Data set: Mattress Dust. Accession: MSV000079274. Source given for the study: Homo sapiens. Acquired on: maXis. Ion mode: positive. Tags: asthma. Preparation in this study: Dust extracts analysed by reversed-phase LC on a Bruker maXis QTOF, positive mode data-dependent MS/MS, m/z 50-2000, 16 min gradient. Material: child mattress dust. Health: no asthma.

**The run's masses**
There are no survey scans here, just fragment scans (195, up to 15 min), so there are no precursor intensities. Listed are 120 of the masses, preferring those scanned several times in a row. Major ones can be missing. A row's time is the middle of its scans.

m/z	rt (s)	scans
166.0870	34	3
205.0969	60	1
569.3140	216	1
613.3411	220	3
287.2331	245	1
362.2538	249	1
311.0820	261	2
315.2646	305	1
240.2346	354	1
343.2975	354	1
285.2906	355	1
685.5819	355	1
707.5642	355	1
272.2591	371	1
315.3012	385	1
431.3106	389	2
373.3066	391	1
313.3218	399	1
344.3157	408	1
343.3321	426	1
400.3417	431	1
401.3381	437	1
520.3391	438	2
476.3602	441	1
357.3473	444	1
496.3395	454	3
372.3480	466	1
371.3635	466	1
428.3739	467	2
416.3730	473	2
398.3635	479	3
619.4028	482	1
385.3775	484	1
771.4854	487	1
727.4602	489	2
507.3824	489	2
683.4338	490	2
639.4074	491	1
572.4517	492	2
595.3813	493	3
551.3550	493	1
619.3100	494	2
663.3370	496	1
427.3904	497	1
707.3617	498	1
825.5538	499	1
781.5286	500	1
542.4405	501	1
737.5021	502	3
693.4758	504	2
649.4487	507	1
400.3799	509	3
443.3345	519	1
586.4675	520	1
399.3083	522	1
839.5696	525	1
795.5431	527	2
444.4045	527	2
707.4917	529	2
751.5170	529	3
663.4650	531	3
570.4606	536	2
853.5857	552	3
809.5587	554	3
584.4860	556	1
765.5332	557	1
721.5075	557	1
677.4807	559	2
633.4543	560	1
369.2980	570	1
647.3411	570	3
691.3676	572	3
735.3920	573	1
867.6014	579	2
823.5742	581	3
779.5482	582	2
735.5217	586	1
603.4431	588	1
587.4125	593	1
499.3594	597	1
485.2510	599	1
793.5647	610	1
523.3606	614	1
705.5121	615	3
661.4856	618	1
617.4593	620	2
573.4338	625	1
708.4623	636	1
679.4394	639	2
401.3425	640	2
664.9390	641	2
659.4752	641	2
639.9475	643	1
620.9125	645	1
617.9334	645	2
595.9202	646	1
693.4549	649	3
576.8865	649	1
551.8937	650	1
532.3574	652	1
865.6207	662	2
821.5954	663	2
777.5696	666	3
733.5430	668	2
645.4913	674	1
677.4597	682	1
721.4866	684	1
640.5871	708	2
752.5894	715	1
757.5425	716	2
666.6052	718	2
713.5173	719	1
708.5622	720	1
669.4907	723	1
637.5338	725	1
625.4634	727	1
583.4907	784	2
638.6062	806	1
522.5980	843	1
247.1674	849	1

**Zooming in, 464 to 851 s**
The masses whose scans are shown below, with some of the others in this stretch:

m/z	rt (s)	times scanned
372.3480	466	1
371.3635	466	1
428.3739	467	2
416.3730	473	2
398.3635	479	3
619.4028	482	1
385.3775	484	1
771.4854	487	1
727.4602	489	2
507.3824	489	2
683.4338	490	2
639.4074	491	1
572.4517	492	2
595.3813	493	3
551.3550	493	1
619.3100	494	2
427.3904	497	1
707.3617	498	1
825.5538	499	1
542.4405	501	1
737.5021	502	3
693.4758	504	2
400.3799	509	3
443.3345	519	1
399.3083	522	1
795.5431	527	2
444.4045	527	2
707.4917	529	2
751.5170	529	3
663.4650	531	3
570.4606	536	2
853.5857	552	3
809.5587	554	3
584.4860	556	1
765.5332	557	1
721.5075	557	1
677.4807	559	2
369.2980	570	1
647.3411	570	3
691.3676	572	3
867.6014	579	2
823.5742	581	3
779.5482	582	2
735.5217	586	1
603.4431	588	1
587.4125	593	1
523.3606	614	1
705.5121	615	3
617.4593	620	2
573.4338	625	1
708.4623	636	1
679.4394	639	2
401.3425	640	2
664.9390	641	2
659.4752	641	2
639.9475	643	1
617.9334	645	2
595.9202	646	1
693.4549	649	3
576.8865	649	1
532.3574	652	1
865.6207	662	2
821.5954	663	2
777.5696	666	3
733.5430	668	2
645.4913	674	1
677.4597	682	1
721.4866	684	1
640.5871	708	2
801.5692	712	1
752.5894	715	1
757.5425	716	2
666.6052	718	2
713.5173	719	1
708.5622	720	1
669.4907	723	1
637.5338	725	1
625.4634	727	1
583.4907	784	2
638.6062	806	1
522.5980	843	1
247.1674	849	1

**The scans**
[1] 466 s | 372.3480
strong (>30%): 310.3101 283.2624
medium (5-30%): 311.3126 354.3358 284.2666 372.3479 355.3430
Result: Likely formula C22H45NO3 ([M+H]+, ion C22H46NO3+).
Peak formulas, by exact mass: m/z 283.2624 C18H35O2+ loss of C4H11NO; m/z 310.3101 C20H40NO+ loss of C2H6O2; m/z 354.3358 C22H44NO2+ loss of H2O; m/z 372.3479 C22H46NO3+ (precursor)
Candidates for C22H46NO3 [M]+, with the chance of each: 0.11 2-hexadecanoyloxyethyl-(2-hydroxyethyl)-dimethylazanium, CCCCCCCCCCCCCCCC(=O)OCC[N+](C)(C)CCO; 0.89 other

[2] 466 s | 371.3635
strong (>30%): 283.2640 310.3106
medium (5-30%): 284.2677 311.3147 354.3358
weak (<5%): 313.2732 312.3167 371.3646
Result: Likely formula C22H46N2O2 ([M+H]+, ion C22H47N2O2+).
Peak formulas, by exact mass: m/z 283.2640 C18H35O2+ loss of C4H12N2; m/z 310.3106 C20H40NO+ loss of C2H7NO; m/z 354.3358 C22H44NO2+ loss of NH3; m/z 371.3646 C22H47N2O2+ (precursor)

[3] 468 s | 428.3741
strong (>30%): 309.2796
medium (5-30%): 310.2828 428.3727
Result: [M]+ of C25H50NO4; a weak lead is CCCCCCCCC=CCCCCCCCC(=O)OCC[N+](C)(CCO)CCO or something close to it.
Peak formulas, by exact mass: m/z 309.2796 C20H37O2+; m/z 428.3727 C25H50NO4+ (precursor)

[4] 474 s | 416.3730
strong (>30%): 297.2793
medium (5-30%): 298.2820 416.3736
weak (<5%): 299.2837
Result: Tentative composition C24H50NO4+.
Peak formulas, by exact mass: m/z 297.2793 C19H37O2+; m/z 416.3736 C24H50NO4+ (precursor)
Candidates for C24H50NO4 [M]+, with the chance of each: 0.11 CCCCCCCCCCCCCCCCC(=O)OCC[N+](C)(CCO)CCO (in silico); 0.89 other

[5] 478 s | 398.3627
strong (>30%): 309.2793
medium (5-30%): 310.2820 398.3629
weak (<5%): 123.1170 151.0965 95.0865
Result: The ion is C24H48NO3+. Likely class: Fatty Acyls.
Peak formulas, by exact mass: m/z 309.2793 C20H37O2+ loss of C4H11NO; m/z 398.3629 C24H48NO3+ (precursor)

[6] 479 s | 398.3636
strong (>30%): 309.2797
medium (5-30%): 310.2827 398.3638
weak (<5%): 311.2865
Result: [M]+ of C24H48NO3; a weak lead is CCCCCCCCC=CCCCCCCCC(=O)OCC[N+](C)(C)CCO or something close to it.
Peak formulas, by exact mass: m/z 309.2797 C20H37O2+ loss of C4H11NO; m/z 398.3638 C24H48NO3+ (precursor)

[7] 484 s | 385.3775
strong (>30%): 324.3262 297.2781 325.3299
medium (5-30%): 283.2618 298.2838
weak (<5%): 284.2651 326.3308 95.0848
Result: Likely formula C23H48N2O2 ([M+H]+, ion C23H49N2O2+).
Peak formulas, by exact mass: m/z 283.2618 C18H35O2+; m/z 297.2781 C19H37O2+ loss of C4H12N2; m/z 324.3262 C21H42NO+ loss of C2H7NO
Candidates for C23H48N2O2 [M+H]+, with the chance of each: 0.49 N,N-dimethyl-3-(octadecanoylamino)propan-1-amine oxide, CCCCCCCCCCCCCCCCCC(=O)NCCC[N+](C)(C)[O-]; 0.51 other

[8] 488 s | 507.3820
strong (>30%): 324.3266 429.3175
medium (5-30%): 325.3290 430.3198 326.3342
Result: [M+H]+ of C26H54N2O5S; probably CCCCCCCCCCCCCCCCCC(=O)NCCC[N+](C)(C)CC(O)CS(=O)(=O)[O-] or a near isomer.
Peak formulas, by exact mass: m/z 324.3266 C21H42NO+; m/z 429.3175 C23H45N2O3S+

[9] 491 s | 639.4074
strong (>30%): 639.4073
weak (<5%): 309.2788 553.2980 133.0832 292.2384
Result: Tentative composition C35H59O10+. This scan alone may not settle the call.
Peak formulas, by exact mass: m/z 309.2788 C20H37O2+; m/z 553.2980 C29H45O10+ loss of C6H14; m/z 639.4073 C35H59O10+ (precursor)
Candidates for C35H58O10 [M+H]+, with the chance of each: 0.29 CCCCCCC1C(=O)OC(C)C(O)C=CC=CC=CC=CC=C(C)C(O)CC(O)CC(O)CC(O)CC(O)CC(O)CC1O; 0.71 other

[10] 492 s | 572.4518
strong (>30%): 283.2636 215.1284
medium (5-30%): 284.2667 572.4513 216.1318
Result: Tentative composition C32H62NO7+.
Peak formulas, by exact mass: m/z 215.1284 C11H19O4+; m/z 283.2636 C18H35O2+; m/z 572.4513 C32H62NO7+ (precursor)
Candidates for C32H62NO7 [M]+, with the chance of each: 0.14 CCCCCCCCCCCCCCCC(=O)OCC[N+](C)(CCO)CCOC(=O)CCCCCCCC(=O)O (in silico); 0.86 other

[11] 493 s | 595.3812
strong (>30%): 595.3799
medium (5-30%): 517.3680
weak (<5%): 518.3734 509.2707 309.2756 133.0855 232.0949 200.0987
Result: Tentative composition C33H55O9+. This scan alone may not settle the call.

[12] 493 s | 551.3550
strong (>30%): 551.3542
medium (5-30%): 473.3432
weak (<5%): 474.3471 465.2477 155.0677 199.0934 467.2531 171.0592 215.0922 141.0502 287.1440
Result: Tentative composition C29H52NaO8+.

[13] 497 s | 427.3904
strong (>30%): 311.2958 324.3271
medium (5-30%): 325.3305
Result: [M+H]+ of C25H50N2O3; a weak lead is carboxymethyl-dimethyl-[3-(octadecanoylamino)propyl]azanium, CCCCCCCCCCCCCCCCCC(=O)NCCC[N+](C)(C)CC(=O)[O-] or something close to it.
Peak formulas, by exact mass: m/z 311.2958 C20H39O2+; m/z 324.3271 C21H42NO+

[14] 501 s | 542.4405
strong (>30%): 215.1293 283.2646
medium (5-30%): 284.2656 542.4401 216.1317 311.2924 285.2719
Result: Tentative composition C31H60NO6+.
Peak formulas, by exact mass: m/z 215.1293 C11H19O4+; m/z 283.2646 C18H35O2+; m/z 311.2924 C20H39O2+; m/z 542.4401 C31H60NO6+ (precursor)
Candidates for C31H60NO6 [M]+, with the chance of each: 0.15 CCCCCCCCCCCCCCCC(=O)OCC[N+](C)(C)CCOC(=O)CCCCCCCC(=O)O (in silico); 0.85 other

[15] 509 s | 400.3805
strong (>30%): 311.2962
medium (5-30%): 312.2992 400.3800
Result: [M]+ of C24H50NO3; a weak lead is 2-hydroxyethyl-dimethyl-(2-octadecanoyloxyethyl)azanium, CCCCCCCCCCCCCCCCCC(=O)OCC[N+](C)(C)CCO or something close to it.
Peak formulas, by exact mass: m/z 311.2962 C20H39O2+ loss of C4H11NO; m/z 400.3800 C24H50NO3+ (precursor)

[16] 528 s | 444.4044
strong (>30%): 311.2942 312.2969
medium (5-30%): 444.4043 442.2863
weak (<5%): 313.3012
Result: Tentative composition C26H54NO4+.
Peak formulas, by exact mass: m/z 311.2942 C20H39O2+; m/z 444.4043 C26H54NO4+ (precursor)
Candidates for C26H54NO4 [M]+, with the chance of each: 0.11 CCCCCCCCCCCCCCCCCC(=O)OCC[N+](C)(C)CCOCCO (in silico); 0.89 other

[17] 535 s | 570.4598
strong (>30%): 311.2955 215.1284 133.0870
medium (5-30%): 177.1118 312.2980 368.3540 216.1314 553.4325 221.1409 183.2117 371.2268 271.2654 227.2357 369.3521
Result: Likely formula C29H60O9 ([M+NH4]+, ion C29H64NO9+). Likely class: Organooxygen compounds. This scan alone may not settle the call.
Peak formulas, by exact mass: m/z 133.0870 C6H13O3+; m/z 177.1118 C8H17O4+; m/z 183.2117 C13H27+; m/z 215.1284 C11H19O4+; m/z 227.2357 C15H31O+; m/z 271.2654 C17H35O2+; m/z 311.2955 C20H39O2+; m/z 371.2268 C16H35O9+; m/z 553.4325 C29H61O9+ loss of NH3
Candidates for C29H60O9 [M+NH4]+, with the chance of each: 0.25 CCCCCCCCCCCCCOCCOCCOCCOCCOCCOCCOCCOCCO; 0.09 CC(C)CCCCCCCCCCOCCOCCOCCOCCOCCOCCOCCOCCO; 0.66 other

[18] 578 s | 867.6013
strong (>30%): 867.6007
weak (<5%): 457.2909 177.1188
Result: [M+Na]+ of C43H88O15; a weak lead is CCCCCCCCCCCCCCCOCCOCCOCCOCCOCCOCCOCCOCCOCCOCCOCCOCCOCCOCCO or something close to it. This scan alone may not settle the call.

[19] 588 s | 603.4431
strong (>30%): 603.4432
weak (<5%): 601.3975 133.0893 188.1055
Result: Tentative composition C31H64NaO9+. This scan alone may not settle the call.

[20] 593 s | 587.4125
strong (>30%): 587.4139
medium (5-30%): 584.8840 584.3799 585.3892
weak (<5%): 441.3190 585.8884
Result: The ion is C30H60NaO9+. This ion alone may not settle the call.

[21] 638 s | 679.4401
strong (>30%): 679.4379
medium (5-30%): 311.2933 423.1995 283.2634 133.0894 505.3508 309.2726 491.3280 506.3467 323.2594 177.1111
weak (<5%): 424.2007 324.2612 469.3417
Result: Tentative composition C36H64NaO10+.
Peak formulas, by exact mass: m/z 283.2634 C18H35O2+; m/z 309.2726 C18H38NaO2+; m/z 311.2933 C20H39O2+; m/z 323.2594 C20H35O3+; m/z 423.1995 C20H32NaO8+; m/z 469.3417 C23H49O9+; m/z 679.4379 C36H64NaO10+ (precursor)

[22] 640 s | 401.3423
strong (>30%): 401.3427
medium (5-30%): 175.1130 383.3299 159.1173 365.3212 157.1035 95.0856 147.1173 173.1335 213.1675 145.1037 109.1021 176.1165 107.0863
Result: [M+H]+ of C27H44O2; probably 7-Oxocholesterol, CC(C)CCCC(C)C1CCC2C3C(=O)C=C4CC(O)CCC4(C)C3CCC12C or a near isomer. Likely class: Steroids and steroid derivatives.
Peak formulas, by exact mass: m/z 95.0856 C7H11+; m/z 107.0863 C8H11+; m/z 109.1021 C8H13+; m/z 147.1173 C11H15+; m/z 159.1173 C12H15+; m/z 173.1335 C13H17+; m/z 175.1130 C12H15O+; m/z 365.3212 C27H41+ loss of 2 H2O; m/z 383.3299 C27H43O+ loss of H2O; m/z 401.3427 C27H45O2+ (precursor)
Candidates for C27H44O2 [M+H]+, with the chance of each: 0.40 7-Oxocholesterol, CC(C)CCCC(C)C1CCC2C3C(=O)C=C4CC(O)CCC4(C)C3CCC12C; 0.07 CC1=C(C=CC2=CCCC3(C)C2CCC3C(C)CCCC(C)C)CC(O)CC1O; 0.07 CC(C)CCCC(C)C1CCC2C3CCC45OC4C(=O)CCC5(C)C3CCC12C; 0.06 CC(C)CCCC(C)C1CCC2C3C(=O)C=C4CCCC(O)C4(C)C3CCC12C; 0.40 other

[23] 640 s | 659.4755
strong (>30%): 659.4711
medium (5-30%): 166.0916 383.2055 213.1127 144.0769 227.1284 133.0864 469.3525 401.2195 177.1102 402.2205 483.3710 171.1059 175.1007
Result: Likely formula C34H68O10 ([M+Na]+, ion C34H68NaO10+). This scan alone may not settle the call.
Peak formulas, by exact mass: m/z 213.1127 C11H17O4+; m/z 227.1284 C12H19O4+; m/z 469.3525 C25H50NaO6+; m/z 483.3710 C26H52NaO6+; m/z 659.4711 C34H68NaO10+ (precursor)
Candidates for C34H68O10 [M+Na]+, with the chance of each: 0.35 CCCCCCCCCCCCCCCCCC(=O)OCCOCCOCCOCCOCCOCCOCCOCCO; 0.08 CC(C)CCCCCCCCCCCCCCC(=O)OCCOCCOCCOCCOCCOCCOCCOCCO; 0.57 other

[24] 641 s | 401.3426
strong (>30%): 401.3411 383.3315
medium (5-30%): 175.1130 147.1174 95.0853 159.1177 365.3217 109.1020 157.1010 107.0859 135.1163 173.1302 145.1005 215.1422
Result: Tentative: 7-Oxocholesterol (C27H44O2, [M+H]+), CC(C)CCCC(C)C1CCC2C3C(=O)C=C4CC(O)CCC4(C)C3CCC12C, or a close isomer. The isomer Calcidiol (C=C1CCC(O)CC1=CC=C1CCCC2(C)C1CCC2C(C)CCCC(C)(C)O) fits about as well.
Peak formulas, by exact mass: m/z 95.0853 C7H11+; m/z 107.0859 C8H11+; m/z 109.1020 C8H13+; m/z 135.1163 C10H15+; m/z 145.1005 C11H13+; m/z 147.1174 C11H15+; m/z 157.1010 C12H13+; m/z 159.1177 C12H15+; m/z 175.1130 C12H15O+; m/z 215.1422 C15H19O+; m/z 365.3217 C27H41+ loss of 2 H2O; m/z 383.3315 C27H43O+ loss of H2O; m/z 401.3411 C27H45O2+ (precursor)

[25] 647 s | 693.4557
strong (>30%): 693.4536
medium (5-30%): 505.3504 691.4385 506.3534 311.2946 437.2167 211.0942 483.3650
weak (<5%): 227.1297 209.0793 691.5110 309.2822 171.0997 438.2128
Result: Tentative composition C37H66NaO10+.
Peak formulas, by exact mass: m/z 227.1297 C12H19O4+; m/z 309.2822 C20H37O2+; m/z 311.2946 C20H39O2+; m/z 437.2167 C21H34NaO8+; m/z 693.4536 C37H66NaO10+ (precursor)

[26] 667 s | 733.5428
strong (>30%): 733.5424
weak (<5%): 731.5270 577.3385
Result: Tentative composition C38H78NaO11+. This scan alone may not settle the call.

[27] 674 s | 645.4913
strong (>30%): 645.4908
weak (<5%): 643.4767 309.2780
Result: Tentative composition C34H70NaO9+. This ion alone may not settle the call.

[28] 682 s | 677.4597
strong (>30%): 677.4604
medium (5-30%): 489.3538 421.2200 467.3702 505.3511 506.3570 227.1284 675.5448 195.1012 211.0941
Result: Tentative composition C37H66NaO9+.
Peak formulas, by exact mass: m/z 227.1284 C12H19O4+; m/z 421.2200 C21H34NaO7+; m/z 677.4604 C37H66NaO9+ (precursor)

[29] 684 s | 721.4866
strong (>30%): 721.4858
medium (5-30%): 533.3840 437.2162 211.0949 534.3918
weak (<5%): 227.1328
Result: Tentative composition C39H70NaO10+.
Peak formulas, by exact mass: m/z 437.2162 C21H34NaO8+; m/z 721.4858 C39H70NaO10+ (precursor)

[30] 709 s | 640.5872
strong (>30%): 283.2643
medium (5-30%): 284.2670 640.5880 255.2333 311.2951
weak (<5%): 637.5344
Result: Tentative composition C39H78NO5+.
Peak formulas, by exact mass: m/z 255.2333 C16H31O2+; m/z 283.2643 C18H35O2+; m/z 311.2951 C20H39O2+; m/z 640.5880 C39H78NO5+ (precursor)

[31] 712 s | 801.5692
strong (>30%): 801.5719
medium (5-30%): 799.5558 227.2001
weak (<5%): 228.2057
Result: Tentative composition C42H82NaO12+. This ion alone may not settle the call.
Peak formulas, by exact mass: m/z 227.2001 C14H27O2+; m/z 801.5719 C42H82NaO12+ (precursor)

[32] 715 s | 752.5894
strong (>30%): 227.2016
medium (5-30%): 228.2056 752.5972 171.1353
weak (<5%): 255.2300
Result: [M+NH4]+ of C40H78O11; a weak lead is CCCCCCCCCCCC(=O)OCCOCCOCCOCCOCCOCCOCCOCCOC(=O)CCCCCCCCCCC or something close to it.
Peak formulas, by exact mass: m/z 227.2016 C14H27O2+; m/z 255.2300 C16H31O2+

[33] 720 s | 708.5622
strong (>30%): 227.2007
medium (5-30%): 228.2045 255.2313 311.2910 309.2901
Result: Likely formula C38H74O10 ([M+NH4]+, ion C38H78NO10+).
Peak formulas, by exact mass: m/z 227.2007 C14H27O2+; m/z 255.2313 C16H31O2+; m/z 311.2910 C20H39O2+
Candidates for C38H74O10 [M+NH4]+, with the chance of each: 0.48 CCCCCCCCCCCC(=O)OCCOCCOCCOCCOCCOCCOCCOC(=O)CCCCCCCCCCC; 0.52 other

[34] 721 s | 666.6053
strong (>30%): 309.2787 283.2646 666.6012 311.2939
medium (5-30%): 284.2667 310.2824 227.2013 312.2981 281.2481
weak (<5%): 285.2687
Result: Likely formula C41H80NO5 ([M]+, ion C41H80NO5+).
Peak formulas, by exact mass: m/z 227.2013 C14H27O2+; m/z 281.2481 C18H33O2+; m/z 283.2646 C18H35O2+; m/z 309.2787 C20H37O2+; m/z 311.2939 C20H39O2+; m/z 666.6012 C41H80NO5+ (precursor)
Candidates for C41H80NO5 [M]+, with the chance of each: 0.20 CCCCCCCCC=CCCCCCCCC(=O)OCC[N+](C)(CCO)CCOC(=O)CCCCCCCCCCCCCCC (in silico); 0.80 other

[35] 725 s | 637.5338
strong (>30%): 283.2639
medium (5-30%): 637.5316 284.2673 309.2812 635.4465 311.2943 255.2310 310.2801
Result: [M+Na]+ of C37H74O6; a weak lead is CCCCCCCCCCCCCCCC(=O)OCCOCCOCCOCCOCCCCCCCCCCCCC or something close to it.
Peak formulas, by exact mass: m/z 255.2310 C16H31O2+; m/z 283.2639 C18H35O2+; m/z 309.2812 C20H37O2+; m/z 311.2943 C20H39O2+; m/z 637.5316 C37H74NaO6+ (precursor)

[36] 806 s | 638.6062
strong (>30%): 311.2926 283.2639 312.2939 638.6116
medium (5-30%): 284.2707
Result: Tentative composition C40H80NO4+.
Peak formulas, by exact mass: m/z 283.2639 C18H35O2+; m/z 311.2926 C20H39O2+; m/z 638.6116 C40H80NO4+ (precursor)

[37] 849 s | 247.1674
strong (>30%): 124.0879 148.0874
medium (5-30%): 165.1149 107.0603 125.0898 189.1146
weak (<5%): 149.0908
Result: Tentative composition C12H19N6+.
Peak formulas, by exact mass: m/z 107.0603 C6H7N2+; m/z 124.0879 C6H10N3+; m/z 148.0874 C8H10N3+ loss of C4H9N3; m/z 165.1149 C8H13N4+ loss of C4H6N2; m/z 189.1146 C10H13N4+ loss of C2H6N2

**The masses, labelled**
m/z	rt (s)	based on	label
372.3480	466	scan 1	probably C22H45NO3 [M+H]+
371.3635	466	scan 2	probably C22H46N2O2 [M+H]+
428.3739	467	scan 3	tentatively CCCCCCCCC=CCCCCCCCC(=O)OCC[N+](C)(CCO)CCO or an isomer, C25H50NO4 [M]+, usually a lab contaminant
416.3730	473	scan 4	tentatively C24H50NO4+
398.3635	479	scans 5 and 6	tentatively CCCCCCCCC=CCCCCCCCC(=O)OCC[N+](C)(C)CCO or an isomer, C24H48NO3 [M]+, usually a lab contaminant
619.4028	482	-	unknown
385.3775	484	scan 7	probably C23H48N2O2 [M+H]+
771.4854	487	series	probably an ethoxylated polymer, one of a series with steps of C2H4O
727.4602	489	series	probably an ethoxylated polymer, one of a series with steps of C2H4O
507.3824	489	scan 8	likely CCCCCCCCCCCCCCCCCC(=O)NCCC[N+](C)(C)CC(O)CS(=O)(=O)[O-] or an isomer, C26H54N2O5S [M+H]+, usually a lab contaminant
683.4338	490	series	probably an ethoxylated polymer, one of a series with steps of C2H4O
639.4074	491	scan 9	tentatively C35H59O10+, in a PEG-type series, so probably a contaminant
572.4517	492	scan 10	tentatively C32H62NO7+
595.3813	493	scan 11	tentatively C33H55O9+, in a PEG-type series, so probably a contaminant
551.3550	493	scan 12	tentatively C29H52NaO8+, in a PEG-type series, so probably a contaminant
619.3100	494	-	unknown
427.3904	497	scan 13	tentatively carboxymethyl-dimethyl-[3-(octadecanoylamino)propyl]azanium or an isomer, C25H50N2O3 [M+H]+, usually a lab contaminant
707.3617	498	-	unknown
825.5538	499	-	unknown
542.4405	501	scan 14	tentatively C31H60NO6+
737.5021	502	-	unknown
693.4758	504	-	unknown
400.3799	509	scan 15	tentatively 2-hydroxyethyl-dimethyl-(2-octadecanoyloxyethyl)azanium or an isomer, C24H50NO3 [M]+, usually a lab contaminant
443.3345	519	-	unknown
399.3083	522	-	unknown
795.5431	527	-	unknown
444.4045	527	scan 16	tentatively C26H54NO4+
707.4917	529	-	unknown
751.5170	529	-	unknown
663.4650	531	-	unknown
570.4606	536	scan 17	probably C29H60O9 [M+NH4]+
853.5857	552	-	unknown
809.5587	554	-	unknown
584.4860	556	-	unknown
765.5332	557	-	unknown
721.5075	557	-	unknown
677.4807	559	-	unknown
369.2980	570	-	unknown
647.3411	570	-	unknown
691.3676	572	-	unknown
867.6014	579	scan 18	tentatively CCCCCCCCCCCCCCCOCCOCCOCCOCCOCCOCCOCCOCCOCCOCCOCCOCCOCCOCCO or an isomer, C43H88O15 [M+Na]+, usually a lab contaminant
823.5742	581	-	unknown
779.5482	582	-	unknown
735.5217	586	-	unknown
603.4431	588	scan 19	tentatively C31H64NaO9+
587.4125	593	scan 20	probably C30H60NaO9+
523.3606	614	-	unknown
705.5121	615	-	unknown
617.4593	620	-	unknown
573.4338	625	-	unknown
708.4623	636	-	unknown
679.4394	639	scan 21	tentatively C36H64NaO10+
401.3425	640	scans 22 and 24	likely 7-Oxocholesterol or an isomer, C27H44O2 [M+H]+
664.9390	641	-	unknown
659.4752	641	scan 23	probably C34H68O10 [M+Na]+
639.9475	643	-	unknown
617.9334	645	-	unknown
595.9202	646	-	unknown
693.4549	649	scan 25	tentatively C37H66NaO10+
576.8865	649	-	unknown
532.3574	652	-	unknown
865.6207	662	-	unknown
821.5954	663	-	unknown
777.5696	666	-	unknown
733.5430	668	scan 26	tentatively C38H78NaO11+
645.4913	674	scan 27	tentatively C34H70NaO9+
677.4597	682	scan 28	tentatively C37H66NaO9+
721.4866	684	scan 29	tentatively C39H70NaO10+
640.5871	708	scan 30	tentatively C39H78NO5+
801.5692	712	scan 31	tentatively C42H82NaO12+
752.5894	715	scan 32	tentatively CCCCCCCCCCCC(=O)OCCOCCOCCOCCOCCOCCOCCOCCOC(=O)CCCCCCCCCCC or an isomer, C40H78O11 [M+NH4]+, usually a lab contaminant
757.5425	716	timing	probably [M+Na]+ of the molecule that gives 752.5894 (C40H78O11), usually a lab contaminant
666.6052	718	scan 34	probably C41H80NO5 [M]+
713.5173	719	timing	probably [M+Na]+ of the molecule that gives 708.5622 (C38H74O10)
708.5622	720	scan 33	probably C38H74O10 [M+NH4]+
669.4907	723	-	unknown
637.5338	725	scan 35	tentatively CCCCCCCCCCCCCCCC(=O)OCCOCCOCCOCCOCCCCCCCCCCCCC or an isomer, C37H74O6 [M+Na]+, usually a lab contaminant
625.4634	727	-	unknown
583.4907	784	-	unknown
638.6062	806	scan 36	tentatively C40H80NO4+
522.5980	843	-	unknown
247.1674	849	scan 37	tentatively C12H19N6+

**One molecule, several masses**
- At 715 s, 2 masses probably come from one molecule, tentatively CCCCCCCCCCCC(=O)OCCOCCOCCOCCOCCOCCOCCOCCOC(=O)CCCCCCCCCCC or an isomer (C40H78O11), usually a lab contaminant: 752.5894 [M+NH4]+ and 757.5425 [M+Na]+.
- At 720 s, 2 masses probably come from one molecule, C38H74O10: 708.5622 [M+NH4]+ and 713.5173 [M+Na]+.